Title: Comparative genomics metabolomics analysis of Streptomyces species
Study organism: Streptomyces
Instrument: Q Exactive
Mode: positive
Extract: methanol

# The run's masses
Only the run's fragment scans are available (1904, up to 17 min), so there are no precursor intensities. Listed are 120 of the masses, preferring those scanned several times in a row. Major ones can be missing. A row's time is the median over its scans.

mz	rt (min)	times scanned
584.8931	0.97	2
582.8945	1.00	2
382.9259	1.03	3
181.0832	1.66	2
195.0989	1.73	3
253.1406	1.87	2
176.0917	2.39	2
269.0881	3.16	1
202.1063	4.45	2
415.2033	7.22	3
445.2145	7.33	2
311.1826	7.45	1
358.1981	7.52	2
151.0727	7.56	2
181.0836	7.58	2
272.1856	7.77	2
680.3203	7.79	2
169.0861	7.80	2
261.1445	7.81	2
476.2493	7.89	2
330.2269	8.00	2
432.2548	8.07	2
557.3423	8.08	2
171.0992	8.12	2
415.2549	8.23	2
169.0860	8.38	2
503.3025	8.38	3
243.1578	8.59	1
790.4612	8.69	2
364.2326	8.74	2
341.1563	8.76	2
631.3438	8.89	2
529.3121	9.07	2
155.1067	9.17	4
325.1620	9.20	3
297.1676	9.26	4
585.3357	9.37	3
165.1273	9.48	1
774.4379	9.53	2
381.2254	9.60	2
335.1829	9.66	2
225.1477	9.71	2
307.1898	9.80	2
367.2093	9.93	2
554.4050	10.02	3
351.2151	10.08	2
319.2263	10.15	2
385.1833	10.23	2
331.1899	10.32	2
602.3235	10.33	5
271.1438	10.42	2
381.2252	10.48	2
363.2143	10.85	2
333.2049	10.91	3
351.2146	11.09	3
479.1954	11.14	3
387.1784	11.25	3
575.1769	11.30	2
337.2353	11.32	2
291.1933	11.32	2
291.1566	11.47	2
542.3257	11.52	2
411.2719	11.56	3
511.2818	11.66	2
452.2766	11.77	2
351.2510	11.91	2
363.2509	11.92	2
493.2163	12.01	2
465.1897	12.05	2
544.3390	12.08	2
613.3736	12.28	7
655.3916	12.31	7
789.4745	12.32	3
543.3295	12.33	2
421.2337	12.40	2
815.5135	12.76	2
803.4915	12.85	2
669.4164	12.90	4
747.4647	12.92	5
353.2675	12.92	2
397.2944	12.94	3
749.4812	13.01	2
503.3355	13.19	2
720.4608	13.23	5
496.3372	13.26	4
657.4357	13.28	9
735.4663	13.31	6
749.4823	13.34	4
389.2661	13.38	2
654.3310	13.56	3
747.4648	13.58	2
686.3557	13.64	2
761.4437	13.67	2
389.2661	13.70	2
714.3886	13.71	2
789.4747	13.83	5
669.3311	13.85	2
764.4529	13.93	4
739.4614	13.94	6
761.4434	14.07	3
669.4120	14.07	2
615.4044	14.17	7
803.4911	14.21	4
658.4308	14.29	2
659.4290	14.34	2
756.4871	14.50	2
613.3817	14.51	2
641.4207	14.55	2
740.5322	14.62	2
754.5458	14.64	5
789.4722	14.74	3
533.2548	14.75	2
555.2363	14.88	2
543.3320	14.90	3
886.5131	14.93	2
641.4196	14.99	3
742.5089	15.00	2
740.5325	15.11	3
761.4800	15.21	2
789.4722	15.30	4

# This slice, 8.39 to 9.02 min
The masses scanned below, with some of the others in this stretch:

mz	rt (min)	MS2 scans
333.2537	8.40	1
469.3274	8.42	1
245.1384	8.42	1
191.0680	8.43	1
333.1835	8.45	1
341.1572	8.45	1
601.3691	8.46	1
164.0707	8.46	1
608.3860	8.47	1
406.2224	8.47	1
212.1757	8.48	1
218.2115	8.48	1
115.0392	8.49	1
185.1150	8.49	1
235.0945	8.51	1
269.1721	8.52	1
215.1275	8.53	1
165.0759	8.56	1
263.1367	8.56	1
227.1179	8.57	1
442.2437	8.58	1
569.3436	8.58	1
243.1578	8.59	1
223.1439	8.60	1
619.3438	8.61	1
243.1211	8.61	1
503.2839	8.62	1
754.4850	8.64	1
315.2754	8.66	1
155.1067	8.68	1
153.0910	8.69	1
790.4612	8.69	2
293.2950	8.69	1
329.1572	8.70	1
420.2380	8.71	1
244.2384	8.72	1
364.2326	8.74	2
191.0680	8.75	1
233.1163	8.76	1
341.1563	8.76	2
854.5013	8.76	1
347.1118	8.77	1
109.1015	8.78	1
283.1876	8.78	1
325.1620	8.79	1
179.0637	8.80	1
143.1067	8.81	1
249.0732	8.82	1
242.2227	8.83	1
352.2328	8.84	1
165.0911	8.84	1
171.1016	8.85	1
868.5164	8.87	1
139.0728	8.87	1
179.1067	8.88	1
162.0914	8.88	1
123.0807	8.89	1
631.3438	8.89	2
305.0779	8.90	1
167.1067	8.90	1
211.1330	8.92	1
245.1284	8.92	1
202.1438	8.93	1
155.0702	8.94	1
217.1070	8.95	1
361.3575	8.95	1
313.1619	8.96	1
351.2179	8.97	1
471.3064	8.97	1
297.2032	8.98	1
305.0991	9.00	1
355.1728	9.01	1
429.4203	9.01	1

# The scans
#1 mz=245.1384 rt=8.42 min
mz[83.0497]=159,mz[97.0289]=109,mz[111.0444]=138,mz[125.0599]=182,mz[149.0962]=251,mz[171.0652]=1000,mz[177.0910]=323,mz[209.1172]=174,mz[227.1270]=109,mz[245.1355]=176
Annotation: Ion C12H21O5+, likely [M+H]+ of C12H20O5; structure open.
Peak formulas, by exact mass:
- 209.1172 C12H17O3+
- 177.0910 C11H13O2+
- 171.0652 C8H11O4+
- 149.0962 C10H13O+
- 125.0599 C7H9O2+
- 111.0444 C6H7O2+
- 97.0289 C5H5O2+
- 83.0497 C5H7O+

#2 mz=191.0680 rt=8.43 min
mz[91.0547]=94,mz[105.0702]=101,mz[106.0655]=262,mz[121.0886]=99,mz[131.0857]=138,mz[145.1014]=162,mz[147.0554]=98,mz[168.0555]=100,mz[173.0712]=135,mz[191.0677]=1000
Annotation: Fragments with one fitting formula: 105.0702 C8H9+, 91.0547 C7H7+.

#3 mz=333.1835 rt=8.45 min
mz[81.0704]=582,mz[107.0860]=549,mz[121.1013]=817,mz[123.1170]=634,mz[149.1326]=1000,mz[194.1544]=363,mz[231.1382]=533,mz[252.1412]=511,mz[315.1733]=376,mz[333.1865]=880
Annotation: Ion C15H29N2O4S+, likely [M+H]+ of C15H28N2O4S; structure open.
Peak formulas, by exact mass:
- 333.1865 precursor
- 231.1382 C15H19O2+
- 194.1544 C12H20NO+
- 149.1326 C11H17+
- 123.1170 C9H15+
- 121.1013 C9H13+
- 107.0860 C8H11+
- 81.0704 C6H9+

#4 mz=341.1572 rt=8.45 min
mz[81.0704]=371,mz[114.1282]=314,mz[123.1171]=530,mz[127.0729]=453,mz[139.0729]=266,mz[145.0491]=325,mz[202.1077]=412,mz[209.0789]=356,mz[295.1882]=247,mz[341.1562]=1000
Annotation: Fragments with one fitting formula: 123.1171 C9H15+, 114.1282 C7H16N+, 81.0704 C6H9+.

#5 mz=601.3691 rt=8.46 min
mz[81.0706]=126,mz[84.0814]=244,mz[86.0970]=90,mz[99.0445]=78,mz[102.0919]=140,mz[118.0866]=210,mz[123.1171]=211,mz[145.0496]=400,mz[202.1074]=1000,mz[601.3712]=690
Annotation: Fragments with one fitting formula: 123.1171 C9H15+, 118.0866 C5H12NO2+, 102.0919 C5H12NO+, 99.0445 C5H7O2+, 86.0970 C5H12N+, 84.0814 C5H10N+, 81.0706 C6H9+.

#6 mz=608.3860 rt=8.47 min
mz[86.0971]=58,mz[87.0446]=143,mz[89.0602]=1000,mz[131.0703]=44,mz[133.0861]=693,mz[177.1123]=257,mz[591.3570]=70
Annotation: The ion is C26H58NO14+.
Peak formulas, by exact mass:
- 177.1123 C8H17O4+
- 133.0861 C6H13O3+
- 131.0703 C6H11O3+
- 89.0602 C4H9O2+
- 87.0446 C4H7O2+

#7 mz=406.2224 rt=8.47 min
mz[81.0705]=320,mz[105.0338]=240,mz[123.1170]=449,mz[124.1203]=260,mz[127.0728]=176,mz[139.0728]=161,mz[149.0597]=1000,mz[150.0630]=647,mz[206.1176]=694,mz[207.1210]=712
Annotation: Tentative composition C22H32NO6+.
Peak formulas, by exact mass:
- 206.1176 C12H16NO2+
- 149.0597 C9H9O2+
- 123.1170 C9H15+
- 105.0338 C7H5O+
- 81.0705 C6H9+

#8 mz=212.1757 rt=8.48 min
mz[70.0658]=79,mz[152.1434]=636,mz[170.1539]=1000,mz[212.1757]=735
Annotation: Ion C11H22N3O+, likely [M+H]+ of C11H21N3O; structure open.
Peak formulas, by exact mass:
- 212.1757 precursor
- 170.1539 C10H20NO+
- 152.1434 C10H18N+
- 70.0658 C4H8N+

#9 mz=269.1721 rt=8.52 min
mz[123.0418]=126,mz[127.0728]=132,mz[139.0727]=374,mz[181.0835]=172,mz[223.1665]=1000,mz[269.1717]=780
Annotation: Losses from the precursor: CH2O2 to 223.1665.

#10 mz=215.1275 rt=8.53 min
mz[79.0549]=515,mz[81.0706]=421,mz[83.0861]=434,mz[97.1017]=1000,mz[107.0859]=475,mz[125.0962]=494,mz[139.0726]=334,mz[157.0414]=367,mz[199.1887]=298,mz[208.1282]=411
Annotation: Losses from the precursor: C5H8O4 to 83.0861. Fragments with one fitting formula: 125.0962 C8H13O+, 107.0859 C8H11+, 97.1017 C7H13+, 83.0861 C6H11+, 81.0706 C6H9+, 79.0549 C6H7+.

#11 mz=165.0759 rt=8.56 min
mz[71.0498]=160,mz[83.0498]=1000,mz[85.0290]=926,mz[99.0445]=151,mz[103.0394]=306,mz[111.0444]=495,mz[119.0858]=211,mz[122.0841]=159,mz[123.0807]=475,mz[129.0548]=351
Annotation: The ion is C6H13O5+.
Peak formulas, by exact mass:
- 129.0548 C6H9O3+
- 111.0444 C6H7O2+
- 103.0394 C4H7O3+
- 99.0445 C5H7O2+
- 85.0290 C4H5O2+
- 83.0498 C5H7O+
- 71.0498 C4H7O+

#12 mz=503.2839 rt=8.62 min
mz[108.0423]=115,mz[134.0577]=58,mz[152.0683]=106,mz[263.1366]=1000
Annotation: Tentative formulas, best first: C24H40N4NaO6+ 0.08.

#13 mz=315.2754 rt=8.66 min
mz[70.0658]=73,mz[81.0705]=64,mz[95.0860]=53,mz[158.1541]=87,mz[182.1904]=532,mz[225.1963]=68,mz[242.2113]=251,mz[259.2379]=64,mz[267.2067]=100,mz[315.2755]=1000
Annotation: Formula only (level 4): C16H34N4O2, [M+H]+.
Peak formulas, by exact mass:
- 315.2755 precursor
- 259.2379 C14H31N2O2+
- 242.2113 C14H28NO2+
- 225.1963 C13H25N2O+
- 182.1904 C12H24N+
- 158.1541 C9H20NO+
- 95.0860 C7H11+
- 81.0705 C6H9+
- 70.0658 C4H8N+

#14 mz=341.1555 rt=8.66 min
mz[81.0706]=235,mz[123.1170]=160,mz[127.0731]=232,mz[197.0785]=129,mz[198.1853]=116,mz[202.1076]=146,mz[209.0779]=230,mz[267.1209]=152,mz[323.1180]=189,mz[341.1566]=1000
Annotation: Fragments with one fitting formula: 123.1170 C9H15+, 81.0706 C6H9+.

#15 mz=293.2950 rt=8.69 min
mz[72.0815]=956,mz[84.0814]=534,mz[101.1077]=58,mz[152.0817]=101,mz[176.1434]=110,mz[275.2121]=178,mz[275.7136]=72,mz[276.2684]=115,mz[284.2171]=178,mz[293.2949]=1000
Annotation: Ion C19H37N2+, likely [M+H]+ of C19H36N2; structure open.
Peak formulas, by exact mass:
- 293.2949 precursor
- 276.2684 C19H34N+
- 101.1077 C5H13N2+
- 84.0814 C5H10N+
- 72.0815 C4H10N+
Possible structures for C19H36N2 [M+H]+ (probability):
- 0.15 CC(C)=CCCC(C)=CCCC(C)=CCNCCCCN
- 0.85 other

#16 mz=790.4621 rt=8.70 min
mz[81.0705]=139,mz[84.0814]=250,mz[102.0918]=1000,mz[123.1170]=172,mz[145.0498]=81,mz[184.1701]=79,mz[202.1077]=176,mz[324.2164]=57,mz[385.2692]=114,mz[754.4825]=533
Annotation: Fragments with one fitting formula: 145.0498 C6H9O4+, 123.1170 C9H15+, 102.0918 C5H12NO+, 84.0814 C5H10N+, 81.0705 C6H9+.

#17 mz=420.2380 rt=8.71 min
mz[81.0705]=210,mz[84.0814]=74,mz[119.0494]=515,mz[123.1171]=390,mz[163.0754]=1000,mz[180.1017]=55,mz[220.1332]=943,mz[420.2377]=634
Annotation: Ion C23H34NO6+, likely [M+H]+ of C23H33NO6; structure open.
Peak formulas, by exact mass:
- 420.2377 precursor
- 220.1332 C13H18NO2+
- 180.1017 C10H14NO2+
- 163.0754 C10H11O2+
- 123.1171 C9H15+
- 119.0494 C8H7O+
- 84.0814 C5H10N+
- 81.0705 C6H9+
Possible structures for C23H33NO6 [M+H]+ (probability):
- 0.16 Cc1ccc(C(=O)OCCN2C(C)(C)CC(OC(=O)CCC(=O)O)CC2(C)C)cc1 (in silico)
- 0.84 other

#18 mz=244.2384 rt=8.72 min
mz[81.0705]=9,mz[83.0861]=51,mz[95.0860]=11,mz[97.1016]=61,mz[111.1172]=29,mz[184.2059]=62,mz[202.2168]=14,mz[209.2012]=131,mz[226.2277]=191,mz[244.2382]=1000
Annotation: Ion C13H30N3O+, likely [M+H]+ of C13H29N3O; structure open.
Peak formulas, by exact mass:
- 244.2382 precursor
- 226.2277 C13H28N3+
- 209.2012 C13H25N2+
- 202.2168 C12H28NO+
- 184.2059 C12H26N+
- 111.1172 C8H15+
- 97.1016 C7H13+
- 95.0860 C7H11+
- 83.0861 C6H11+
- 81.0705 C6H9+
Possible structures for C13H29N3O [M+H]+ (probability):
- 0.12 2-(2-hydroxydodecyl)guanidine, CCCCCCCCCCC(O)CN=C(N)N
- 0.88 other

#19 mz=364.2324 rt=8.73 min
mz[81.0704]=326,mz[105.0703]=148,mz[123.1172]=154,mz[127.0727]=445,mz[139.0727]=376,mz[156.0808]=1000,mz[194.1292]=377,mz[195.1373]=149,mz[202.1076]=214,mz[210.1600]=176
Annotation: Fragments with one fitting formula: 156.0808 C11H10N+, 123.1172 C9H15+, 105.0703 C8H9+, 81.0704 C6H9+.

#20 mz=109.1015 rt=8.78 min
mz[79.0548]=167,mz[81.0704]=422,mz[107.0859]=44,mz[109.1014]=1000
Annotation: The ion is C8H13+.
Peak formulas, by exact mass:
- 109.1014 precursor
- 81.0704 C6H9+
- 79.0548 C6H7+
Possible structures for C8H14O [M+H-H2O]+ (probability):
- 0.06 2-methylhepta-3,5-dien-2-ol, CC=CC=CC(C)(C)O
- 0.05 4-methylhepta-3,5-dien-2-ol, CC=CC(C)=CC(C)O
- 0.89 other

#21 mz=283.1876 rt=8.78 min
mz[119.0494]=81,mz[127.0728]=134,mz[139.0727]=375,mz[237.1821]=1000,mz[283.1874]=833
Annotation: Losses from the precursor: CH2O2 to 237.1821.

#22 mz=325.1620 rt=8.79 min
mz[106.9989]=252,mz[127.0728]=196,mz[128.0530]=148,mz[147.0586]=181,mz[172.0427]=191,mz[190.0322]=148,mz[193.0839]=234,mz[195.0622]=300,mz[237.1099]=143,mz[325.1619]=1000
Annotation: No annotation.

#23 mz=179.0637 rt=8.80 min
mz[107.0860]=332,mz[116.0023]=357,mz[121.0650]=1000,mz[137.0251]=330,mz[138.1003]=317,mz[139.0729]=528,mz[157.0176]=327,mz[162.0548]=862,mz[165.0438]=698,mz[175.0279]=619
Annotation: Tentative composition C9H11N2S+. This spectrum alone may not be enough to confirm it. Much of the strong signal is not assigned to this ion.

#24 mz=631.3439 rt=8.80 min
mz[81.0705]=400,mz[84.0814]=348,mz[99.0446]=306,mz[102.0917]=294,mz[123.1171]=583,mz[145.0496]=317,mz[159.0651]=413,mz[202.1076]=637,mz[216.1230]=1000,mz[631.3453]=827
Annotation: Fragments with one fitting formula: 123.1171 C9H15+, 102.0917 C5H12NO+, 99.0446 C5H7O2+, 84.0814 C5H10N+, 81.0705 C6H9+. Tentative formulas, best first: C30H51N2O12+ 0.25.

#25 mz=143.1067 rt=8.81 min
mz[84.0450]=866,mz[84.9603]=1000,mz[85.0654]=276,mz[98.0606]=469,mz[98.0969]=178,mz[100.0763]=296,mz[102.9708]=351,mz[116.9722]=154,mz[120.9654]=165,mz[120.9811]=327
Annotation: Fragments with one fitting formula: 100.0763 C5H10NO+, 98.0969 C6H12N+, 98.0606 C5H8NO+, 85.0654 C5H9O+, 84.0450 C4H6NO+.

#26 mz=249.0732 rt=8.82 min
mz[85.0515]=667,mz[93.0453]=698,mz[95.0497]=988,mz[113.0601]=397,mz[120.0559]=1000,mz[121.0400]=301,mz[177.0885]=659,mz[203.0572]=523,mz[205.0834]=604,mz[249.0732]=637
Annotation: Losses from the precursor: CO2 to 205.0834. Fragments with one fitting formula: 120.0559 C6H6N3+, 113.0601 C6H9O2+, 95.0497 C6H7O+. Tentative formulas, best first: C9H9N6O3+ 0.47.

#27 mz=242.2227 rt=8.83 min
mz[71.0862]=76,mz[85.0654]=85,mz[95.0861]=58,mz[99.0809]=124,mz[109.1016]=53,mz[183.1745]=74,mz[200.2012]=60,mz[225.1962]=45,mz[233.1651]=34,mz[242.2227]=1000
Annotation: Ion C13H28N3O+, likely [M+H]+ of C13H27N3O; structure open.
Peak formulas, by exact mass:
- 242.2227 precursor
- 225.1962 C13H25N2O+
- 200.2012 C12H26NO+
- 183.1745 C12H23O+
- 109.1016 C8H13+
- 99.0809 C6H11O+
- 95.0861 C7H11+
- 85.0654 C5H9O+
- 71.0862 C5H11+
Possible structures for C13H27N3O [M+H]+ (probability):
- 0.14 N-(diaminomethylidene)dodecanamide, CCCCCCCCCCCC(=O)N=C(N)N
- 0.04 N-(6-hydrazinylhept-6-enyl)hexanamide, C=C(CCCCCNC(=O)CCCCC)NN
- 0.82 other

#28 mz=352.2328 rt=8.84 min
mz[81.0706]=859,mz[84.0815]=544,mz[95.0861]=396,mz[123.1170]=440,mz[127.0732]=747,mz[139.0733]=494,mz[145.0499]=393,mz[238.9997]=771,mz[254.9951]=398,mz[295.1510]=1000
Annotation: Tentative composition C16H34NO7+. This spectrum alone may not be enough to confirm it.
Peak formulas, by exact mass:
- 145.0499 C6H9O4+
- 123.1170 C9H15+
- 95.0861 C7H11+
- 81.0706 C6H9+

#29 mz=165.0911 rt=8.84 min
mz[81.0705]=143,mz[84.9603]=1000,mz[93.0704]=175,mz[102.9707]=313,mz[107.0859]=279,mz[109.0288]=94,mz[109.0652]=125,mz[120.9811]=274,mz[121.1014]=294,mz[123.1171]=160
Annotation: The ion is C10H13O2+. Much of the strong signal is not assigned to this ion.

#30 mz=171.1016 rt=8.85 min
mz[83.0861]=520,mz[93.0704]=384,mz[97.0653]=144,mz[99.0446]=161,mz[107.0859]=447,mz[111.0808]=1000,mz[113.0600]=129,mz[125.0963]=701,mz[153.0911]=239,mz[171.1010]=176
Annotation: The ion is C9H15O3+.
Peak formulas, by exact mass:
- 171.1010 precursor
- 153.0911 C9H13O2+
- 125.0963 C8H13O+
- 113.0600 C6H9O2+
- 111.0808 C7H11O+
- 107.0859 C8H11+
- 99.0446 C5H7O2+
- 97.0653 C6H9O+
- 93.0704 C7H9+
- 83.0861 C6H11+

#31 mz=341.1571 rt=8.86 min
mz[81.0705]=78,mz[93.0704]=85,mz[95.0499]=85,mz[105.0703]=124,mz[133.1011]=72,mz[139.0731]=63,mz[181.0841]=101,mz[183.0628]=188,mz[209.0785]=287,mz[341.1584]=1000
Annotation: Tentative composition C15H26NaO7+.
Peak formulas, by exact mass:
- 341.1584 precursor
- 209.0785 C9H14NaO4+
- 183.0628 C7H12NaO4+
- 181.0841 C8H14NaO3+
- 139.0731 C6H12NaO2+
- 133.1011 C10H13+
- 105.0703 C8H9+
- 95.0499 C6H7O+
- 93.0704 C7H9+
- 81.0705 C6H9+

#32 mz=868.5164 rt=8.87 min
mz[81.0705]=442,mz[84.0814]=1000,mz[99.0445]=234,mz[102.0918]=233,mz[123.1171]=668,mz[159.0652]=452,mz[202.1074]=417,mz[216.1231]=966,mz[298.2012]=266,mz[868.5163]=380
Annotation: Fragments with one fitting formula: 123.1171 C9H15+, 102.0918 C5H12NO+, 99.0445 C5H7O2+, 84.0814 C5H10N+, 81.0705 C6H9+.

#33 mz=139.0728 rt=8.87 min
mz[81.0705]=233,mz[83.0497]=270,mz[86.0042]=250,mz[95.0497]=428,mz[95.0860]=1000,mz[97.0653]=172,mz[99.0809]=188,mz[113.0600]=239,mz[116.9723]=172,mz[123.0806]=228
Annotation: Fragments with one fitting formula: 99.0809 C6H11O+, 97.0653 C6H9O+, 95.0497 C6H7O+, 83.0497 C5H7O+.

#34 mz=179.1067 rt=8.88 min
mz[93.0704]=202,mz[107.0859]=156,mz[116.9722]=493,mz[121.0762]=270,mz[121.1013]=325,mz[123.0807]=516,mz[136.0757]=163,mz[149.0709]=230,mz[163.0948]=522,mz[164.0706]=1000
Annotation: Ion C11H15O2+, likely [M+H]+ of C11H14O2; structure open. Much of the strong signal is not assigned to this ion.

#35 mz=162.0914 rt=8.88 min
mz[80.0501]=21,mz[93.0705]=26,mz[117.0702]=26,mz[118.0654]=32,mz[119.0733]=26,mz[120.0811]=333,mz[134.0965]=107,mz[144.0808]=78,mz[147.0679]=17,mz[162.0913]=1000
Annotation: The ion is C10H12NO+.
Peak formulas, by exact mass:
- 162.0913 precursor
- 144.0808 C10H10N+
- 134.0965 C9H12N+
- 120.0811 C8H10N+
- 118.0654 C8H8N+
- 117.0702 C9H9+
- 93.0705 C7H9+
- 80.0501 C5H6N+

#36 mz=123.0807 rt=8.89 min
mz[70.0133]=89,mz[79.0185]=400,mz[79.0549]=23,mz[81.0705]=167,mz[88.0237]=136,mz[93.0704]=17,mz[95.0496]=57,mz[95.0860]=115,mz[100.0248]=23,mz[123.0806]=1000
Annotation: The ion is C8H11O+.
Peak formulas, by exact mass:
- 123.0806 precursor
- 95.0860 C7H11+
- 95.0496 C6H7O+
- 93.0704 C7H9+
- 81.0705 C6H9+
- 79.0549 C6H7+
- 79.0185 C5H3O+

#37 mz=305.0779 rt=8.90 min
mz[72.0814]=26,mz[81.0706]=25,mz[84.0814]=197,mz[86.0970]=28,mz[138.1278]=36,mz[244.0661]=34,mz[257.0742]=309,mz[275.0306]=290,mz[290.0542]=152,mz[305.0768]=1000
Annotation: Ion C15H17N2OS2+, likely [M+H]+ of C15H16N2OS2; structure open.
Peak formulas, by exact mass:
- 305.0768 precursor
- 290.0542 C14H14N2OS2+•
- 275.0306 C13H11N2OS2+
- 257.0742 C14H13N2OS+
- 86.0970 C5H12N+
- 84.0814 C5H10N+
- 81.0706 C6H9+
- 72.0814 C4H10N+
Possible structures for C15H16N2OS2 [M+H]+ (probability):
- 0.18 COc1ccc2c(c1)CCc1c(SC)nc(SC)nc1-2
- 0.06 CSc1sc(-c2cncnc2)c2c1C(=O)CC(C)(C)C2
- 0.04 COc1ccc2nc(C3=NCC(C)(SC)C=C3)sc2c1
- 0.04 CSc1sc(-c2cnccn2)c2c1C(=O)CC(C)(C)C2
- 0.68 other

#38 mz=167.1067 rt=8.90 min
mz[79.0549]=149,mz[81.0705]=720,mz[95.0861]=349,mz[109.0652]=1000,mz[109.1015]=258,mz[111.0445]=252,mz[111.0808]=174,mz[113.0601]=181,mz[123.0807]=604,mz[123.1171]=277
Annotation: Ion C10H15O2+, likely [M+H]+ of C10H14O2; structure open.
Peak formulas, by exact mass:
- 123.1171 C9H15+
- 123.0807 C8H11O+
- 113.0601 C6H9O2+
- 111.0808 C7H11O+
- 111.0445 C6H7O2+
- 109.1015 C8H13+
- 109.0652 C7H9O+
- 95.0861 C7H11+
- 81.0705 C6H9+
- 79.0549 C6H7+

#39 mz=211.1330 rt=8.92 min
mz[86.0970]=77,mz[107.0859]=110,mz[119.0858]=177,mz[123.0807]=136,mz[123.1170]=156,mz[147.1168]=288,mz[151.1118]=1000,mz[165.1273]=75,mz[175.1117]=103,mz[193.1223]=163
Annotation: Ion C12H19O3+, likely [M+H]+ of C12H18O3; structure open.
Peak formulas, by exact mass:
- 193.1223 C12H17O2+
- 175.1117 C12H15O+
- 165.1273 C11H17O+
- 151.1118 C10H15O+
- 147.1168 C11H15+
- 123.1170 C9H15+
- 123.0807 C8H11O+
- 119.0858 C9H11+
- 107.0859 C8H11+
Possible structures for C12H18O3 [M+H]+ (probability):
- 0.21 Jasmonic acid, CCC=CCC1C(=O)CCC1CC(=O)O
- 0.09 CCCc1oc(CCC(=O)O)c(C)c1C (in silico)
- 0.70 other

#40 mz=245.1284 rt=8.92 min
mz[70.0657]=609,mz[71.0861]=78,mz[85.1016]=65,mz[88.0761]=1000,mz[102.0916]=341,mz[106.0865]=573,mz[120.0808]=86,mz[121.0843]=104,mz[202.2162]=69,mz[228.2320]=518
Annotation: The ion is C14H17N2O2+.
Peak formulas, by exact mass:
- 120.0808 C8H10N+
- 106.0865 C4H12NO2+
- 102.0916 C5H12NO+
- 88.0761 C4H10NO+
- 85.1016 C6H13+
- 71.0861 C5H11+
- 70.0657 C4H8N+

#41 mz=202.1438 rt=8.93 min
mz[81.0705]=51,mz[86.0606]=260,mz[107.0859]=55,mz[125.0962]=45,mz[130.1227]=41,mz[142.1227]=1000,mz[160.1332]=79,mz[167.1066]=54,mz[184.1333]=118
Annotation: Ion C10H20NO3+, likely [M+H]+ of C10H19NO3; structure open.
Peak formulas, by exact mass:
- 184.1333 C10H18NO2+
- 167.1066 C10H15O2+
- 160.1332 C8H18NO2+
- 142.1227 C8H16NO+
- 130.1227 C7H16NO+
- 125.0962 C8H13O+
- 107.0859 C8H11+
- 86.0606 C4H8NO+
- 81.0705 C6H9+

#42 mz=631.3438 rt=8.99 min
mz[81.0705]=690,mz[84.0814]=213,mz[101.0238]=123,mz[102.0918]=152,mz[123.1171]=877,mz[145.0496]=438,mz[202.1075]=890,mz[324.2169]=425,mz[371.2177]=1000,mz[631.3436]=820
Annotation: Tentative formulas, best first: C30H51N2O12+ 0.68. If C30H51N2O12+: assigned product ions: 371.2177 C18H31N2O6+, 324.2169 C18H30NO4+, 202.1075 C9H16NO4+, 145.0496 C6H9O4+, 123.1171 C9H15+, 102.0918 C5H12NO+, 101.0238 C4H5O3+, 84.0814 C5H10N+, 81.0705 C6H9+.

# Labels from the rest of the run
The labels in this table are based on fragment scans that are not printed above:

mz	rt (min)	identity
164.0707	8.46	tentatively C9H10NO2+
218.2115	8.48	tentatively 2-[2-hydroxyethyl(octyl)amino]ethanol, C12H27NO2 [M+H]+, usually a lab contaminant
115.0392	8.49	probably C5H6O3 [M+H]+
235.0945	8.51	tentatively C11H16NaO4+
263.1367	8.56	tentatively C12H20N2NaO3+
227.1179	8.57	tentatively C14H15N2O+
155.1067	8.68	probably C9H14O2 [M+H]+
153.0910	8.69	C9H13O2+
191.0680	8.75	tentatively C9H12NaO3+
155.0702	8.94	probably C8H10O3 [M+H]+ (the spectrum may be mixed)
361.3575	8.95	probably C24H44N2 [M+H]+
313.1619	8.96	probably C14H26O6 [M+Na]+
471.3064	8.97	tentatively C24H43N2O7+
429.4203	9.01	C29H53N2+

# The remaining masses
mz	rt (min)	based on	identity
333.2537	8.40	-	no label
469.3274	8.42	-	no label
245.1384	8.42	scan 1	probably C12H20O5 [M+H]+
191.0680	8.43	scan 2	no label
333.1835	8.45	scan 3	probably C15H28N2O4S [M+H]+
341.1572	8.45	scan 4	no label
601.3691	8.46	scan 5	no label
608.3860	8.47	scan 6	C26H58NO14+
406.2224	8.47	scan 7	tentatively C22H32NO6+
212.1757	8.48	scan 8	probably C11H21N3O [M+H]+
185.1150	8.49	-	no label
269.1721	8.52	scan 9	no label
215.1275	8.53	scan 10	no label
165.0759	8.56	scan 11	C6H13O5+
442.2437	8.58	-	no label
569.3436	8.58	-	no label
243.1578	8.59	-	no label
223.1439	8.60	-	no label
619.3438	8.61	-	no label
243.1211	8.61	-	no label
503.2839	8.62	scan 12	no label
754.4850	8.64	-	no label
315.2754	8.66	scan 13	probably C16H34N4O2 [M+H]+
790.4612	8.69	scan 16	no label
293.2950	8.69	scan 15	probably C19H36N2 [M+H]+
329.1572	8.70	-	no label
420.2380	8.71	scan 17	probably C23H33NO6 [M+H]+
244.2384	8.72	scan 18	probably C13H29N3O [M+H]+
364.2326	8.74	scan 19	no label
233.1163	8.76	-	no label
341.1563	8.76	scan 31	tentatively C15H26NaO7+
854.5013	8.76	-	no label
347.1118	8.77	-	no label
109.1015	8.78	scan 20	C8H13+
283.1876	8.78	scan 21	no label
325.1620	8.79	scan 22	no label
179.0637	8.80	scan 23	tentatively C9H11N2S+ (the spectrum may be mixed)
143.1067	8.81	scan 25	no label
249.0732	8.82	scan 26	no label
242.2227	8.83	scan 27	probably C13H27N3O [M+H]+
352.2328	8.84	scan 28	tentatively C16H34NO7+
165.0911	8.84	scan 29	probably C10H13O2+ (the spectrum may be mixed)
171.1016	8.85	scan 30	C9H15O3+
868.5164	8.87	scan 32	no label
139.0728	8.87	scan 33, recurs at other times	no label (perhaps background, or a peak's tail)
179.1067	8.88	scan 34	probably C11H14O2 [M+H]+ (the spectrum may be mixed)
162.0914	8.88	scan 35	C10H12NO+
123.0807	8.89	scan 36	C8H11O+
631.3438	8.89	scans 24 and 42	no label
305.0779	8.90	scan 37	probably C15H16N2OS2 [M+H]+
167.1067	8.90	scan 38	probably C10H14O2 [M+H]+
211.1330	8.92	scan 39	probably C12H18O3 [M+H]+
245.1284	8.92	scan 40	C14H17N2O2+
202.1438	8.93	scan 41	probably C10H19NO3 [M+H]+
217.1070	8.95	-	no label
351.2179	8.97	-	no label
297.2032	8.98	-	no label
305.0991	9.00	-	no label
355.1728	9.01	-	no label